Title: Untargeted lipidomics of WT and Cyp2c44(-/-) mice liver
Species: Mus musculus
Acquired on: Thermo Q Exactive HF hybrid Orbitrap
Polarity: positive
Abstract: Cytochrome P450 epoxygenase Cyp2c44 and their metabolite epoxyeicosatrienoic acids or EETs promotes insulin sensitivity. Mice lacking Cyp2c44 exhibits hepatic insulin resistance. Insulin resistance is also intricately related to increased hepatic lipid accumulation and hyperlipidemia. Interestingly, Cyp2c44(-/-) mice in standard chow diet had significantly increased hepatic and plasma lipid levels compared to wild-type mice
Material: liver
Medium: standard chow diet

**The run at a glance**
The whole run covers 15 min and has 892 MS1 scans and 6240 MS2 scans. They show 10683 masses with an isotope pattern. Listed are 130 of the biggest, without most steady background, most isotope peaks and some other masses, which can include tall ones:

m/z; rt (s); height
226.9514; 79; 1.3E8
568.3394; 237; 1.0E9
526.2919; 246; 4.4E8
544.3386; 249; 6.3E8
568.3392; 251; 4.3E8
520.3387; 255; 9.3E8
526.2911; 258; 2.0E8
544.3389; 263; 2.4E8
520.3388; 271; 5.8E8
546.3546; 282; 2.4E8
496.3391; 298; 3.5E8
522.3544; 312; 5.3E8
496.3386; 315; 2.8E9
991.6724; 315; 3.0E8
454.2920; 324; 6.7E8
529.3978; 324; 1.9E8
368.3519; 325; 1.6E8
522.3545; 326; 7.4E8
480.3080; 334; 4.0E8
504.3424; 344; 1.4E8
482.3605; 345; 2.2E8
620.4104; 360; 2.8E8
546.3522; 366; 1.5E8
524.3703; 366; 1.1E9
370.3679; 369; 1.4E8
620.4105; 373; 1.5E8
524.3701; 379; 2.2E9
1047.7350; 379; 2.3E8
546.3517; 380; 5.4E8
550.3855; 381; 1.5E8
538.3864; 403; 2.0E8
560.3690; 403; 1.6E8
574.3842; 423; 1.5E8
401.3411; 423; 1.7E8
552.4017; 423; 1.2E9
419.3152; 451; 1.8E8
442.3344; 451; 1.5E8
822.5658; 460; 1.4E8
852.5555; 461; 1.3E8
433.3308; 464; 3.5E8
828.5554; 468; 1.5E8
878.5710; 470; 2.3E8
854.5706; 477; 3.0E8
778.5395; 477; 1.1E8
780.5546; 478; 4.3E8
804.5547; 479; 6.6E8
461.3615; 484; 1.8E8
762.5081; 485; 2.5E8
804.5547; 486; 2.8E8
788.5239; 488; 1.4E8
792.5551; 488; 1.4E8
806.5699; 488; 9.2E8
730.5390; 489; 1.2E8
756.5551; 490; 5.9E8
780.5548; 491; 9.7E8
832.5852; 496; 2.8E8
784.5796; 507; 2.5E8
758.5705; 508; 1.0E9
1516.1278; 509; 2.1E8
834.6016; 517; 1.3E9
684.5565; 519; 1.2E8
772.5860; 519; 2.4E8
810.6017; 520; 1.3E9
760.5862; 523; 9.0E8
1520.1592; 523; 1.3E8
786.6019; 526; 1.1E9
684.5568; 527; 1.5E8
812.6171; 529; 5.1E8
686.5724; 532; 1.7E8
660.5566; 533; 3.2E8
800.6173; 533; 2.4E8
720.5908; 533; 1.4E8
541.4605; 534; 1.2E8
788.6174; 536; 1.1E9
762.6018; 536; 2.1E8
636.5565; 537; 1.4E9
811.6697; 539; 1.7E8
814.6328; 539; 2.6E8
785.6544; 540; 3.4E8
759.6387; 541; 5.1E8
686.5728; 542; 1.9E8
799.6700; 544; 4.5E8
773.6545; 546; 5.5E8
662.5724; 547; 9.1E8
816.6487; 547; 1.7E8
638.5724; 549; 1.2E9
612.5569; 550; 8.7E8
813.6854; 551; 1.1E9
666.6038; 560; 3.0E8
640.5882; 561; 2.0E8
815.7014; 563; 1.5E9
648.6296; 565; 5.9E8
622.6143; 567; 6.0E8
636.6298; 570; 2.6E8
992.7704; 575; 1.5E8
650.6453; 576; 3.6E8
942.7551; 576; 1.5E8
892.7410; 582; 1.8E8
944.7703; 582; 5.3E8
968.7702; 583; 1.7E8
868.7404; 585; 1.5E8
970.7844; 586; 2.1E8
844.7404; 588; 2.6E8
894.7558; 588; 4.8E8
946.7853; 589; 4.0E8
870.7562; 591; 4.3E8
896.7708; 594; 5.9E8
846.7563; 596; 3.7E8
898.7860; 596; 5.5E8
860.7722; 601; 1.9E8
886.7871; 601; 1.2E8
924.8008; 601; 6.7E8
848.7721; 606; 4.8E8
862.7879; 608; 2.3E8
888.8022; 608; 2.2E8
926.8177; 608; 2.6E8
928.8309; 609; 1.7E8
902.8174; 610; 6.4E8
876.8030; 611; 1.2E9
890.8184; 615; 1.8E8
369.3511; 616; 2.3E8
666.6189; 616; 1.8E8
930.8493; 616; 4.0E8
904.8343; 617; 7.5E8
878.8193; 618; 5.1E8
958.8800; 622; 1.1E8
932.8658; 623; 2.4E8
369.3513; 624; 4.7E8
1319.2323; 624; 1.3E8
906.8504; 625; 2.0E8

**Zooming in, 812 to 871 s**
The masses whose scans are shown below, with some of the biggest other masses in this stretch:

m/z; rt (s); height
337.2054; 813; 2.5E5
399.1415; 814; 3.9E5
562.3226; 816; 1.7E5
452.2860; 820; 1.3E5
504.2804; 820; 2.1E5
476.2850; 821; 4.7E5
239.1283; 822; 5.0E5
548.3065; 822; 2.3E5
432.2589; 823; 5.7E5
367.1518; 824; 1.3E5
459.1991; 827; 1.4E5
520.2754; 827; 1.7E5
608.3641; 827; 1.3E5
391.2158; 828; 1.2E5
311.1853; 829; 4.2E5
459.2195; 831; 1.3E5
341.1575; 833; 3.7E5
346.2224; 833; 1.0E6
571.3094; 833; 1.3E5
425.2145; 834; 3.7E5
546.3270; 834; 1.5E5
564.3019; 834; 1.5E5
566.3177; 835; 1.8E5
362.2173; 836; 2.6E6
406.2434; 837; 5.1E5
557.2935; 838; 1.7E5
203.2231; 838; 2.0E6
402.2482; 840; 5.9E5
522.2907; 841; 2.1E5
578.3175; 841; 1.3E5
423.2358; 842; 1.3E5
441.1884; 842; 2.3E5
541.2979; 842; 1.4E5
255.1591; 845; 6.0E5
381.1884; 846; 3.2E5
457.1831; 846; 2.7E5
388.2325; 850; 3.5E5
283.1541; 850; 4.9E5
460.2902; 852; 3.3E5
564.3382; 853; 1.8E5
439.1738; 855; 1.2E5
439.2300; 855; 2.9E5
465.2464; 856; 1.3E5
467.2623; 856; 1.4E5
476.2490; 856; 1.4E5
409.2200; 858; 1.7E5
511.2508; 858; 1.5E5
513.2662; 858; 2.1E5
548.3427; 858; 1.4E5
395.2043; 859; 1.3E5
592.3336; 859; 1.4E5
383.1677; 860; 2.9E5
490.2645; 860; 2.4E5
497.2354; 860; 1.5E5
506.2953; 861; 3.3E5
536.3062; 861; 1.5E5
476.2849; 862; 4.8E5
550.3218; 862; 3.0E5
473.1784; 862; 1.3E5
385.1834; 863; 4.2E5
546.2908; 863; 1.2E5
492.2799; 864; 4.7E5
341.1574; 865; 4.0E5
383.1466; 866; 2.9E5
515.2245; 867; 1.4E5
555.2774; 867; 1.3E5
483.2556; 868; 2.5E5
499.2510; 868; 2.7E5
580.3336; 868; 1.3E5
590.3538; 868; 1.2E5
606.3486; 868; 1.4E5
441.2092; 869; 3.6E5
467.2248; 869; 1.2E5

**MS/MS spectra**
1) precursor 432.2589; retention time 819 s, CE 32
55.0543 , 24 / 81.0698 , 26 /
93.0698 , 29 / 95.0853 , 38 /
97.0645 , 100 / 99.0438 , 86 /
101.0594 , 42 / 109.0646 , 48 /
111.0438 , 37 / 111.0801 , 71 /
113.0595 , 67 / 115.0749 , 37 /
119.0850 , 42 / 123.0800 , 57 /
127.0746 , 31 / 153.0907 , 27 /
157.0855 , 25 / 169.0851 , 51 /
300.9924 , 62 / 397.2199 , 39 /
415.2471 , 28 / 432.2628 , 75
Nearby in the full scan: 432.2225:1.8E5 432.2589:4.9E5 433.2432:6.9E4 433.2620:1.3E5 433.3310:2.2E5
Candidate ion formulas, none certain: C21H38NO8+, score 0.54. If C21H38NO8+: assigned product ions: 169.0851 C9H13O3+, 113.0595 C6H9O2+, 111.0801 C7H11O+, 109.0646 C7H9O+, 99.0438 C5H7O2+, 97.0645 C6H9O+. Losses from the precursor: H2O + NH3 to 397.2199.

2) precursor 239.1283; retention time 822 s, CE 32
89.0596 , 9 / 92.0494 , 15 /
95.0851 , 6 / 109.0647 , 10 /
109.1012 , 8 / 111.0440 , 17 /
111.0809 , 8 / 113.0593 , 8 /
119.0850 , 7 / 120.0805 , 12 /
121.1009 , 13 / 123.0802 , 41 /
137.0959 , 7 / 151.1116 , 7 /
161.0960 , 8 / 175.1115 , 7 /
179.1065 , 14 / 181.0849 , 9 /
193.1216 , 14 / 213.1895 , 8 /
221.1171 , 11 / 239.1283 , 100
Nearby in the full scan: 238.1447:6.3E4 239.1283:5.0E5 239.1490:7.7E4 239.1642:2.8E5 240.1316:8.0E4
Losses from the precursor: CH2O2 to 193.1216, C2H4O2 to 179.1065. Small ions: 120.0805 C8H10N+, 111.0809 C7H11O+, 109.1012 C8H13+, 92.0494 C6H6N+, 89.0596 C4H9O2+. The spectrum may be mixed.

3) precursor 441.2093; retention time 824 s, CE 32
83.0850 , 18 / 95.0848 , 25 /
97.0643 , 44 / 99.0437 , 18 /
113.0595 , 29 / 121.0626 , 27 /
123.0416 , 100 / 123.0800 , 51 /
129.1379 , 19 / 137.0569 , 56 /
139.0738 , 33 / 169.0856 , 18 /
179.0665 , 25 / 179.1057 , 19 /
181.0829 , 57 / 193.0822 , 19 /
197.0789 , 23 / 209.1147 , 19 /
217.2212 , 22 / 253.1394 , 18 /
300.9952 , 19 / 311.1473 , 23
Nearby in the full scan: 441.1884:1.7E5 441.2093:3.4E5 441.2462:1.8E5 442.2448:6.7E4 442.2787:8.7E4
Tentative composition C20H34NaO9+. Another ion of the same compound would help confirm this. (p = 0.75) The spectrum may be mixed.

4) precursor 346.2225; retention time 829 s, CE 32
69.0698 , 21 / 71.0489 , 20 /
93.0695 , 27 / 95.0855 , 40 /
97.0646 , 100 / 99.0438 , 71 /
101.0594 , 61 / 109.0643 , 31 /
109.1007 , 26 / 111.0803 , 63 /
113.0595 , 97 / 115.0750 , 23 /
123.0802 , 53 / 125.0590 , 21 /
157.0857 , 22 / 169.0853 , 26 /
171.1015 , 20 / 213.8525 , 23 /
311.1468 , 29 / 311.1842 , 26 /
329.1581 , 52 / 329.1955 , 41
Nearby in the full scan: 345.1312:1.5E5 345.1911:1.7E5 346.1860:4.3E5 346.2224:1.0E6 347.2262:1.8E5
Fragments: 113.0595 C6H9O2+, 99.0438 C5H7O2+, 97.0646 C6H9O+. Likely formula C17H28O6 ([M+NH4]+, ion C17H32NO6+). (p = 0.83)

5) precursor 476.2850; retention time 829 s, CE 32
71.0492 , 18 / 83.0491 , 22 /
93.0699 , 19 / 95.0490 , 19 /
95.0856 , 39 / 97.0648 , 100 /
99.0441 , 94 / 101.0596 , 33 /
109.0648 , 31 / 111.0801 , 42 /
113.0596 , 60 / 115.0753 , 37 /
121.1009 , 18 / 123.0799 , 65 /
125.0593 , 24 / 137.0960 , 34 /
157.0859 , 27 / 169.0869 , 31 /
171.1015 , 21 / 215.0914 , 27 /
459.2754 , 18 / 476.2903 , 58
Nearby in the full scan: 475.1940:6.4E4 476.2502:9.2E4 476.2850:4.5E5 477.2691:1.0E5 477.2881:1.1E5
Candidate ion formulas, none certain: C23H42NO9+, score 0.63. If C23H42NO9+: peaks explained: 113.0596 C6H9O2+, 99.0441 C5H7O2+, 97.0648 C6H9O+.

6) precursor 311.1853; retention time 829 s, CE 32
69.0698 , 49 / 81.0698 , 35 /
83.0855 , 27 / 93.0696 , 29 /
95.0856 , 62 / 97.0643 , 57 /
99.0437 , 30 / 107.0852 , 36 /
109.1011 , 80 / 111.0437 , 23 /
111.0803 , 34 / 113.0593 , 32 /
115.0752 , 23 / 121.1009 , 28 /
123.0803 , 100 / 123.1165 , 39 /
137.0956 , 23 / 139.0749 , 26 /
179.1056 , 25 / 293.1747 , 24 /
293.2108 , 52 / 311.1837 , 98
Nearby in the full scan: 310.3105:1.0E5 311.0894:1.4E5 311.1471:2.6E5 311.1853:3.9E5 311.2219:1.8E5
Tentative composition C17H27O5+. This scan alone may not settle the call. (p = 0.83) The spectrum may be mixed.

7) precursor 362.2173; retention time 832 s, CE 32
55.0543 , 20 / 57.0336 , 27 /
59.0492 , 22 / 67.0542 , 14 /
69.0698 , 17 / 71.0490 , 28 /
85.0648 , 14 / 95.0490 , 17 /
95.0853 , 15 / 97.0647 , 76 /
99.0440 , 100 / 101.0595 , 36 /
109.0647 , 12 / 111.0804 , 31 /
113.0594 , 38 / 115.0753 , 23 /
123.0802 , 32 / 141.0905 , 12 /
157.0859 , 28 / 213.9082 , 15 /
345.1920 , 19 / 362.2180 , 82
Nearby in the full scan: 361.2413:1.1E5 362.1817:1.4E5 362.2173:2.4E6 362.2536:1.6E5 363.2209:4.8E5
Fragment formulas: 113.0594 C6H9O2+, 99.0440 C5H7O2+, 97.0647 C6H9O+. Tentative composition C17H32NO7+. (p = 0.56).
Ranked candidates for C17H28O7 [M+NH4]+:
  22% Monic acid A, CC(=CC(=O)O)CC1OCC(CC2OC2C(C)C(C)O)C(O)C1O
  78% something else

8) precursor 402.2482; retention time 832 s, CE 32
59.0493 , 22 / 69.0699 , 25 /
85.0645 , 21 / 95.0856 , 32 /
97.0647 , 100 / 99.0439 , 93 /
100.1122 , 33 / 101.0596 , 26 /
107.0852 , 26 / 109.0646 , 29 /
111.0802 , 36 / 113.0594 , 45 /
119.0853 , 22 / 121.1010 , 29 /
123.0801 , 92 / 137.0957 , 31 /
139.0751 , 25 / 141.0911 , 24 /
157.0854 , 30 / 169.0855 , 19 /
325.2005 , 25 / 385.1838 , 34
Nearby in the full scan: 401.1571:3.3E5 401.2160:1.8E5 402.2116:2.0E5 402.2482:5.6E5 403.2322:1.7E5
Assigned product ions: 99.0439 C5H7O2+, 97.0647 C6H9O+. Tentative composition C20H36NO7+. (p = 0.68)

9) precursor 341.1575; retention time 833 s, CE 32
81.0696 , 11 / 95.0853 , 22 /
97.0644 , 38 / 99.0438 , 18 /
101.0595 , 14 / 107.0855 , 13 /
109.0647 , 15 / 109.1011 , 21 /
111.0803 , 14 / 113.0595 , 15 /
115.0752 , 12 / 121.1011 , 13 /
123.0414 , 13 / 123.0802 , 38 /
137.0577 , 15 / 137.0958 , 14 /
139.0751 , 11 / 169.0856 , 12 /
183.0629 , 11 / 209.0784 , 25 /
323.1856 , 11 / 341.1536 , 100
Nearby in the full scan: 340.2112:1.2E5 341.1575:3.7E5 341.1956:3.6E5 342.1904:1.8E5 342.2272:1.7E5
Candidate ion formulas, none certain: C15H26NaO7+, score 0.19. Small ions: 109.1011 C8H13+, 107.0855 C8H11+, 95.0853 C7H11+, 81.0696 C6H9+. The spectrum may be mixed.

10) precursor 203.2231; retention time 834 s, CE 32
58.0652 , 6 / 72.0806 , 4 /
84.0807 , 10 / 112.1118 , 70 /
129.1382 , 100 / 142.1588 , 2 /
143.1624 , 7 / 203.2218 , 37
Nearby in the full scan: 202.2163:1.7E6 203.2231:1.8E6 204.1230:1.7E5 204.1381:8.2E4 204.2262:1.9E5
Assigned product ions: 129.1382 C7H17N2+, 84.0807 C5H10N+, 58.0652 C3H8N+. Likely formula C10H26N4 ([M+H]+, ion C10H27N4+). (p = 1.00) Likely class: Organonitrogen compounds.

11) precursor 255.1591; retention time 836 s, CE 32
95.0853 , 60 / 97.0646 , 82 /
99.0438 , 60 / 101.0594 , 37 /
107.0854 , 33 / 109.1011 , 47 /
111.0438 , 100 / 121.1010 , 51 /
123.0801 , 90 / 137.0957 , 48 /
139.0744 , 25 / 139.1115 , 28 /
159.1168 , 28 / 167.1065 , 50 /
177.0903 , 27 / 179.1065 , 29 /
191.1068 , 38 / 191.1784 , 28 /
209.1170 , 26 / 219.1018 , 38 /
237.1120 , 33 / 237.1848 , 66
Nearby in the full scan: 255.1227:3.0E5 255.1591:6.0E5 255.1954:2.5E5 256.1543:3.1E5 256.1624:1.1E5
Fragments: 167.1065 C10H15O2+, 137.0957 C9H13O+, 111.0438 C6H7O2+, 99.0438 C5H7O2+, 97.0646 C6H9O+, 95.0853 C7H11+. Likely formula C14H22O4 ([M+H]+, ion C14H23O4+). (p = 0.77) The spectrum may be mixed.

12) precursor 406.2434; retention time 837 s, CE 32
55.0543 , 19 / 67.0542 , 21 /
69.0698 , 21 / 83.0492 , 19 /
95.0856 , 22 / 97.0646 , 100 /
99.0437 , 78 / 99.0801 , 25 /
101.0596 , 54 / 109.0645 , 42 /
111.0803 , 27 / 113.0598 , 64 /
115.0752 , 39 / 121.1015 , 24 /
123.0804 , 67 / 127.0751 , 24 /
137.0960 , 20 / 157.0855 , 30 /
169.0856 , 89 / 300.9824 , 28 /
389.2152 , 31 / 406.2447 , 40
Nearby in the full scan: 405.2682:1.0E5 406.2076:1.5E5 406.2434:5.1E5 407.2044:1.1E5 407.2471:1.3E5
Assigned product ions: 169.0856 C9H13O3+, 97.0646 C6H9O+. Likely formula C19H32O8 ([M+NH4]+, ion C19H36NO8+). (p = 0.87)

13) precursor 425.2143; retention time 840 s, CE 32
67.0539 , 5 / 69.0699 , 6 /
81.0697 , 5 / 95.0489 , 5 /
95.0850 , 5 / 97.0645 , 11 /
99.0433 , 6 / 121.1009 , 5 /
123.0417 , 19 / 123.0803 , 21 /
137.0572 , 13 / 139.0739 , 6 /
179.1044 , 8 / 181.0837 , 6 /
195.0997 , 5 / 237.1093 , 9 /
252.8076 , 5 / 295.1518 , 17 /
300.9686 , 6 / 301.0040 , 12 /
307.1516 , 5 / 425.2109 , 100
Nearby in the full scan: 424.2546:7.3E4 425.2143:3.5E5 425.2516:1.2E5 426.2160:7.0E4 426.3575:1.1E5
Assigned product ions: 137.0572 C6H10NaO2+, 123.0417 C5H8NaO2+, 97.0645 C6H9O+. Likely formula C20H34O8 ([M+Na]+, ion C20H34NaO8+). (p = 0.73)

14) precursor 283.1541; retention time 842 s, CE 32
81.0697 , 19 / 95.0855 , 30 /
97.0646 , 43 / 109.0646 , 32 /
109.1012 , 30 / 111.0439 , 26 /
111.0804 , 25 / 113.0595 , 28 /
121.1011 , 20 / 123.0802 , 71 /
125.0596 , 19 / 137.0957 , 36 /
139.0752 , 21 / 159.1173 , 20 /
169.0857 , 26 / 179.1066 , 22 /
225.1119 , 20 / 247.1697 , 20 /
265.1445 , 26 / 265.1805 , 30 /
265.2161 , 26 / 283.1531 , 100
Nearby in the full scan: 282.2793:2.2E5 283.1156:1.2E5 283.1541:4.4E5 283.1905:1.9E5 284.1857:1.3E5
Fragment formulas: 137.0957 C9H13O+, 109.0646 C7H9O+, 97.0646 C6H9O+. Likely formula C15H22O5 ([M+H]+, ion C15H23O5+). (p = 0.85) The spectrum may be mixed.
Ranked candidates for C15H22O5 [M+H]+:
  48% artemisinin, CC1CCC2C(C)C(=O)OC3OC4(C)CCC1C32OO4
  9% CC(C=CC1(O)C2(C)COC1(C)CC(O)C2)=CC(=O)O
  4% 3,4-dimethyl-5-carboxyethyl-2-furanhexanoic acid, Cc1c(CCCCCC(=O)O)oc(CCC(=O)O)c1C
  39% something else

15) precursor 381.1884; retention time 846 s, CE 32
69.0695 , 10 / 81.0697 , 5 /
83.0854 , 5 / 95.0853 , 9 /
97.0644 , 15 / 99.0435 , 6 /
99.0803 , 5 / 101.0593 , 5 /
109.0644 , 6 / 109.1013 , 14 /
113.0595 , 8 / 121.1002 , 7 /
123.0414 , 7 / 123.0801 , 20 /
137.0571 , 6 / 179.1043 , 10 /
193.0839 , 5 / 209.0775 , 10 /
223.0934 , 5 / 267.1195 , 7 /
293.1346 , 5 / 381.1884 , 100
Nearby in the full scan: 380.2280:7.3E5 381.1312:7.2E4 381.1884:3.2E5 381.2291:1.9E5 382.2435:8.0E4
Peaks explained: 109.1013 C8H13+, 97.0644 C6H9O+. Likely formula C18H30O7 ([M+Na]+, ion C18H30NaO7+). (p = 0.83) The spectrum may be mixed.

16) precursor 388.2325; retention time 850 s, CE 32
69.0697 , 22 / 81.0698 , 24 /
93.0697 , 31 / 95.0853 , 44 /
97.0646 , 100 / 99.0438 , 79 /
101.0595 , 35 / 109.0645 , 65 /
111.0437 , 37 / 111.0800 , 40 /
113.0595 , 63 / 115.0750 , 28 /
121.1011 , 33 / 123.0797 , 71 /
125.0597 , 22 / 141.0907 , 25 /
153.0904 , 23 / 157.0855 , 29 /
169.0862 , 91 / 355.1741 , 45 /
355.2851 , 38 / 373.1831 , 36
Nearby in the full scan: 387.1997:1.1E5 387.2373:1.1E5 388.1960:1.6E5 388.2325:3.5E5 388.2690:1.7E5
Tentative composition C19H34NO7+. Another ion of the same compound would help confirm this. (p = 0.88) The spectrum may be mixed.

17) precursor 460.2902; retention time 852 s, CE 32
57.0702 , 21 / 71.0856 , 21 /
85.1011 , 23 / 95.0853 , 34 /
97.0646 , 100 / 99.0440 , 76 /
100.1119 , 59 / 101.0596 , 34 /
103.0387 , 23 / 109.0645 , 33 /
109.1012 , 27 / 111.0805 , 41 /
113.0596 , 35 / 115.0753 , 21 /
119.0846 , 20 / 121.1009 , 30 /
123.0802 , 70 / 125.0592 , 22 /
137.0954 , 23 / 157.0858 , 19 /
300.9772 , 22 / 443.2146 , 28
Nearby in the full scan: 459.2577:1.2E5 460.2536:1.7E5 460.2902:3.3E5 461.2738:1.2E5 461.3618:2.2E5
Peaks explained: 113.0596 C6H9O2+, 111.0805 C7H11O+, 101.0596 C5H9O2+, 99.0440 C5H7O2+, 97.0646 C6H9O+, 95.0853 C7H11+. Tentative composition C23H42NO8+. (p = 0.69)

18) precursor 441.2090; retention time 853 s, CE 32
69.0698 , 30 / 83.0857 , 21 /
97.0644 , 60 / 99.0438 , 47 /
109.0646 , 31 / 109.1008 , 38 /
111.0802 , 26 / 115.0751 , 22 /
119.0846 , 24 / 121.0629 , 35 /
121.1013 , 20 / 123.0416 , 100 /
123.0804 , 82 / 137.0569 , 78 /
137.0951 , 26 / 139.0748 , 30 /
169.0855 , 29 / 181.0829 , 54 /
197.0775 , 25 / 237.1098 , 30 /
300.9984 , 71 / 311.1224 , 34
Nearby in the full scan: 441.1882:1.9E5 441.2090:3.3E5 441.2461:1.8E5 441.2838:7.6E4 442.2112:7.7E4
Fragment formulas: 181.0829 C8H14NaO3+, 137.0569 C6H10NaO2+, 123.0416 C5H8NaO2+, 97.0644 C6H9O+. Tentative composition C20H34NaO9+. (p = 0.52) The spectrum may be mixed.

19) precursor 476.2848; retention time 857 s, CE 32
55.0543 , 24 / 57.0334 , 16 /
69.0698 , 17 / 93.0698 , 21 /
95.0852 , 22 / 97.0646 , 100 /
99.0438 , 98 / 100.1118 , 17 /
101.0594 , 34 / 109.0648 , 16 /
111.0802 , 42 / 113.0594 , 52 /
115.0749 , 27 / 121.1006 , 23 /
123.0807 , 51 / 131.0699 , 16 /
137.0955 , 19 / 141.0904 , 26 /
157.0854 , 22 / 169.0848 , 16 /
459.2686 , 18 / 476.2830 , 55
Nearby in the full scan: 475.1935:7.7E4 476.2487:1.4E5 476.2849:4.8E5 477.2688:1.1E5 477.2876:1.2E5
Fragments: 113.0594 C6H9O2+, 111.0802 C7H11O+, 99.0438 C5H7O2+, 97.0646 C6H9O+. Tentative composition C23H42NO9+. (p = 0.55)

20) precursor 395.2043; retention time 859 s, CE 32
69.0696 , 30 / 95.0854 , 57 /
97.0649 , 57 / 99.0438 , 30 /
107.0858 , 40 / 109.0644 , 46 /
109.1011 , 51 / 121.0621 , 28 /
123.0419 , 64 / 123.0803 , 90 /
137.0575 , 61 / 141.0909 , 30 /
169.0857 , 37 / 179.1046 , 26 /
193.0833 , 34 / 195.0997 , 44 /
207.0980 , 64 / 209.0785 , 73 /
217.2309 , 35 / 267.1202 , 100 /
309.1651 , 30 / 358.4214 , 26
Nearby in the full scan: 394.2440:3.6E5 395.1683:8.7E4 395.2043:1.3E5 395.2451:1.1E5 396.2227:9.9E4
Fragment formulas: 267.1202 C12H20NaO5+, 209.0785 C9H14NaO4+, 123.0419 C5H8NaO2+. Likely formula C19H32O7 ([M+Na]+, ion C19H32NaO7+). (p = 0.77) The spectrum may be mixed.

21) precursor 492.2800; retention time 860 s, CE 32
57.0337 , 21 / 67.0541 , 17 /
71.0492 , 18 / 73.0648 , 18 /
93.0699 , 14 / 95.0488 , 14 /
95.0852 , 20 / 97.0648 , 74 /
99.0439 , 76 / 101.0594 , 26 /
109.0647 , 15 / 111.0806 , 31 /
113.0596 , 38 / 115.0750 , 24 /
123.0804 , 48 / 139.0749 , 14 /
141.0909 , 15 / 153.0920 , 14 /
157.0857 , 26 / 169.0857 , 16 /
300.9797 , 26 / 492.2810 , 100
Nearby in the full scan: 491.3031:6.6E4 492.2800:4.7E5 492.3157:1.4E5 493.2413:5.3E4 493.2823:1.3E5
Tentative composition C23H42NO10+. This scan alone may not settle the call. (p = 0.83)

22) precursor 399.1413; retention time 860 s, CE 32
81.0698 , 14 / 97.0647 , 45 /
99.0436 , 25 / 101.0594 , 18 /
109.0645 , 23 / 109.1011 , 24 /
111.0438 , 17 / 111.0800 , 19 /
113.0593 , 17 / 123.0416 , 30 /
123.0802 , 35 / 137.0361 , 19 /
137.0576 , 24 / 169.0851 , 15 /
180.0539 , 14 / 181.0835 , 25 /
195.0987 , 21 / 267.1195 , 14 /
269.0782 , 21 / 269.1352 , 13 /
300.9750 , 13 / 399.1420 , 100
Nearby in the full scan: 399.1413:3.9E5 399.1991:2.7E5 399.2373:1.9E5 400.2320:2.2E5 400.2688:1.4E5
Tentative composition C17H28KO8+. Another ion of the same compound would help confirm this. (p = 0.89) The spectrum may be mixed.

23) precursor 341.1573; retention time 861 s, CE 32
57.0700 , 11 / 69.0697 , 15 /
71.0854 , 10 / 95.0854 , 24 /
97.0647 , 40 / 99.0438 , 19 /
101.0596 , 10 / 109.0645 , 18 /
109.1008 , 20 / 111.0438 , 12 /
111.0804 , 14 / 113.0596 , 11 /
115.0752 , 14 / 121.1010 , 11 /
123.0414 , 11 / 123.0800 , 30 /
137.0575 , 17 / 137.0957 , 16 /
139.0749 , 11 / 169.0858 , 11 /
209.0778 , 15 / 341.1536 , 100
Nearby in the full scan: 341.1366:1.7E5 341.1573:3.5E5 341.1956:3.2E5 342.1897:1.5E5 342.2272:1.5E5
Candidate ion formulas, none certain: C15H26NaO7+, score 0.22. Small ions: 109.1008 C8H13+, 95.0854 C7H11+, 71.0854 C5H11+, 69.0697 C5H9+, 57.0700 C4H9+. The spectrum may be mixed.

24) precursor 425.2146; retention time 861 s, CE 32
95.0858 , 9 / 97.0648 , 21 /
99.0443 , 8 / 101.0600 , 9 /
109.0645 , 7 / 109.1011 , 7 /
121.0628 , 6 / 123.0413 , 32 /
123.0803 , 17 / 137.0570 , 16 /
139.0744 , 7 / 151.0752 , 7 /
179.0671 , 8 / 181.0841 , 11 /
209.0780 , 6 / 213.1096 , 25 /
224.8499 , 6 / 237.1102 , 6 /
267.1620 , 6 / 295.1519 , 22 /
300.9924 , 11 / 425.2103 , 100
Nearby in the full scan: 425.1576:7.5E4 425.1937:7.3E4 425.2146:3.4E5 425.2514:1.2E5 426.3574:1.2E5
Possibly a dimer of the ion at 213.1096. Candidate ion formulas, none certain: C20H34NaO8+, score 0.29. Small ions: 109.1011 C8H13+, 101.0600 C5H9O2+, 99.0443 C5H7O2+, 97.0648 C6H9O+, 95.0858 C7H11+. The spectrum may be mixed.

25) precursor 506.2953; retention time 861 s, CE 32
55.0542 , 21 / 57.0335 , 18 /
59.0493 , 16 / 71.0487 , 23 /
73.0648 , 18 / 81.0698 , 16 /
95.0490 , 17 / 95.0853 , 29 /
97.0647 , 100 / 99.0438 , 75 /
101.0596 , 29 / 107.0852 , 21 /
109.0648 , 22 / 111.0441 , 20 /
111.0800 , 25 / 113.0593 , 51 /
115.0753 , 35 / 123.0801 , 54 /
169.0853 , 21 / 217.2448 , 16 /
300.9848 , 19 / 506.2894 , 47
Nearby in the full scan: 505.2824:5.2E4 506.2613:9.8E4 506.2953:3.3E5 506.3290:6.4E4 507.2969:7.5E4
Candidate ion formulas, none certain: C24H44NO10+, score 0.48. Small ions: 107.0852 C8H11+, 95.0853 C7H11+, 81.0698 C6H9+, 57.0335 C3H5O+, 55.0542 C4H7+.

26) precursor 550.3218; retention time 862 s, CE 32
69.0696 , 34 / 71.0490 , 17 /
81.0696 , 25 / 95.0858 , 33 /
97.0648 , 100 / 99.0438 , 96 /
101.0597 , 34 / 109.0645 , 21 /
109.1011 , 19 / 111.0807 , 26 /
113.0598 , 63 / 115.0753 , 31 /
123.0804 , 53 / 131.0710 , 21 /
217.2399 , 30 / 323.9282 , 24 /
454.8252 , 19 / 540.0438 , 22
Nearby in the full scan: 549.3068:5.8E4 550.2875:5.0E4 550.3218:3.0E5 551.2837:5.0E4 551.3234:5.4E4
Candidate ion formulas, none certain: C26H48NO11+, score 0.44. Small ions: 113.0598 C6H9O2+, 111.0807 C7H11O+, 95.0858 C7H11+, 81.0696 C6H9+, 69.0696 C5H9+.

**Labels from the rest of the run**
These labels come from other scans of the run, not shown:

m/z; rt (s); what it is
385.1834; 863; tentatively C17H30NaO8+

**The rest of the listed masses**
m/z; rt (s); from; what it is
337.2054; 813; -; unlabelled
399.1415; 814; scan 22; tentatively C17H28KO8+ (the spectrum may be mixed)
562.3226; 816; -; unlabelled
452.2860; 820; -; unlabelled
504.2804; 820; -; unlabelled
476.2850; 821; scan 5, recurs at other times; unlabelled (perhaps background, or a peak's tail)
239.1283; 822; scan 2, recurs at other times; unlabelled (perhaps background, or a peak's tail)
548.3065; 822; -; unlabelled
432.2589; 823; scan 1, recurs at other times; unlabelled (perhaps background, or a peak's tail)
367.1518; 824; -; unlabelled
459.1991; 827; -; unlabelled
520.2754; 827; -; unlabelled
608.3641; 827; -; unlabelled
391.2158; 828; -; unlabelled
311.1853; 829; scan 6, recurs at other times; tentatively C17H27O5+ (the spectrum may be mixed) (perhaps background, or a peak's tail)
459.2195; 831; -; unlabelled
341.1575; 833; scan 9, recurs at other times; unlabelled (perhaps background, or a peak's tail)
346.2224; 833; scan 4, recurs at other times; probably C17H28O6 [M+NH4]+ (perhaps background, or a peak's tail)
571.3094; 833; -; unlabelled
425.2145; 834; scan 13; probably C20H34O8 [M+Na]+
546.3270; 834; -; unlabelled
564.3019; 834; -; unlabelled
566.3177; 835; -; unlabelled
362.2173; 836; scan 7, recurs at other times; tentatively C17H32NO7+ (perhaps background, or a peak's tail)
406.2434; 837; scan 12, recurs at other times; probably C19H32O8 [M+NH4]+ (perhaps background, or a peak's tail)
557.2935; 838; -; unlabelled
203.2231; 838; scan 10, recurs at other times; probably C10H26N4 [M+H]+ (perhaps background, or a peak's tail)
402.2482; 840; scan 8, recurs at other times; tentatively C20H36NO7+ (perhaps background, or a peak's tail)
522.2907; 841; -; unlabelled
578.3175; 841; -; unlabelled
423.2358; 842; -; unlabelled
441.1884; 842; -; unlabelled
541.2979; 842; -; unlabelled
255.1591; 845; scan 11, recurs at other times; probably C14H22O4 [M+H]+ (the spectrum may be mixed) (perhaps background, or a peak's tail)
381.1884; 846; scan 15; probably C18H30O7 [M+Na]+ (the spectrum may be mixed)
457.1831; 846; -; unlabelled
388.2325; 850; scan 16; tentatively C19H34NO7+ (the spectrum may be mixed)
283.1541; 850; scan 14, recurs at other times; probably C15H22O5 [M+H]+ (the spectrum may be mixed) (perhaps background, or a peak's tail)
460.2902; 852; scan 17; tentatively C23H42NO8+
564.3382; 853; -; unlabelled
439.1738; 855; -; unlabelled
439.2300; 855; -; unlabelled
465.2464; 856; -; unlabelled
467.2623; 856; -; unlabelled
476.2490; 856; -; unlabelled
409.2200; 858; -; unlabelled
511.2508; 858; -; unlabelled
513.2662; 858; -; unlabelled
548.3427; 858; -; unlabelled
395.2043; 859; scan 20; probably C19H32O7 [M+Na]+ (the spectrum may be mixed)
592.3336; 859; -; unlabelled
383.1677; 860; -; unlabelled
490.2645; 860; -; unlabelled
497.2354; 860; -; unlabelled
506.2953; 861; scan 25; unlabelled
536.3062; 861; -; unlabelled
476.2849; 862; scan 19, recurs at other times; tentatively C23H42NO9+ (perhaps background, or a peak's tail)
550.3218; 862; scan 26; unlabelled
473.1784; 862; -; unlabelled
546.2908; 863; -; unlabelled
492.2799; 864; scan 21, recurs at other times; tentatively C23H42NO10+ (perhaps background, or a peak's tail)
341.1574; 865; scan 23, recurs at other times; unlabelled (perhaps background, or a peak's tail)
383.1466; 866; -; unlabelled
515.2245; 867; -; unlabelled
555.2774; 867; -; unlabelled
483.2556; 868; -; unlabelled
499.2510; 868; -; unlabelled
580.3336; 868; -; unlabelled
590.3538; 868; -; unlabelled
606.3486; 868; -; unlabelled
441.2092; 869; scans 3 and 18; tentatively C20H34NaO9+ (the spectrum may be mixed)
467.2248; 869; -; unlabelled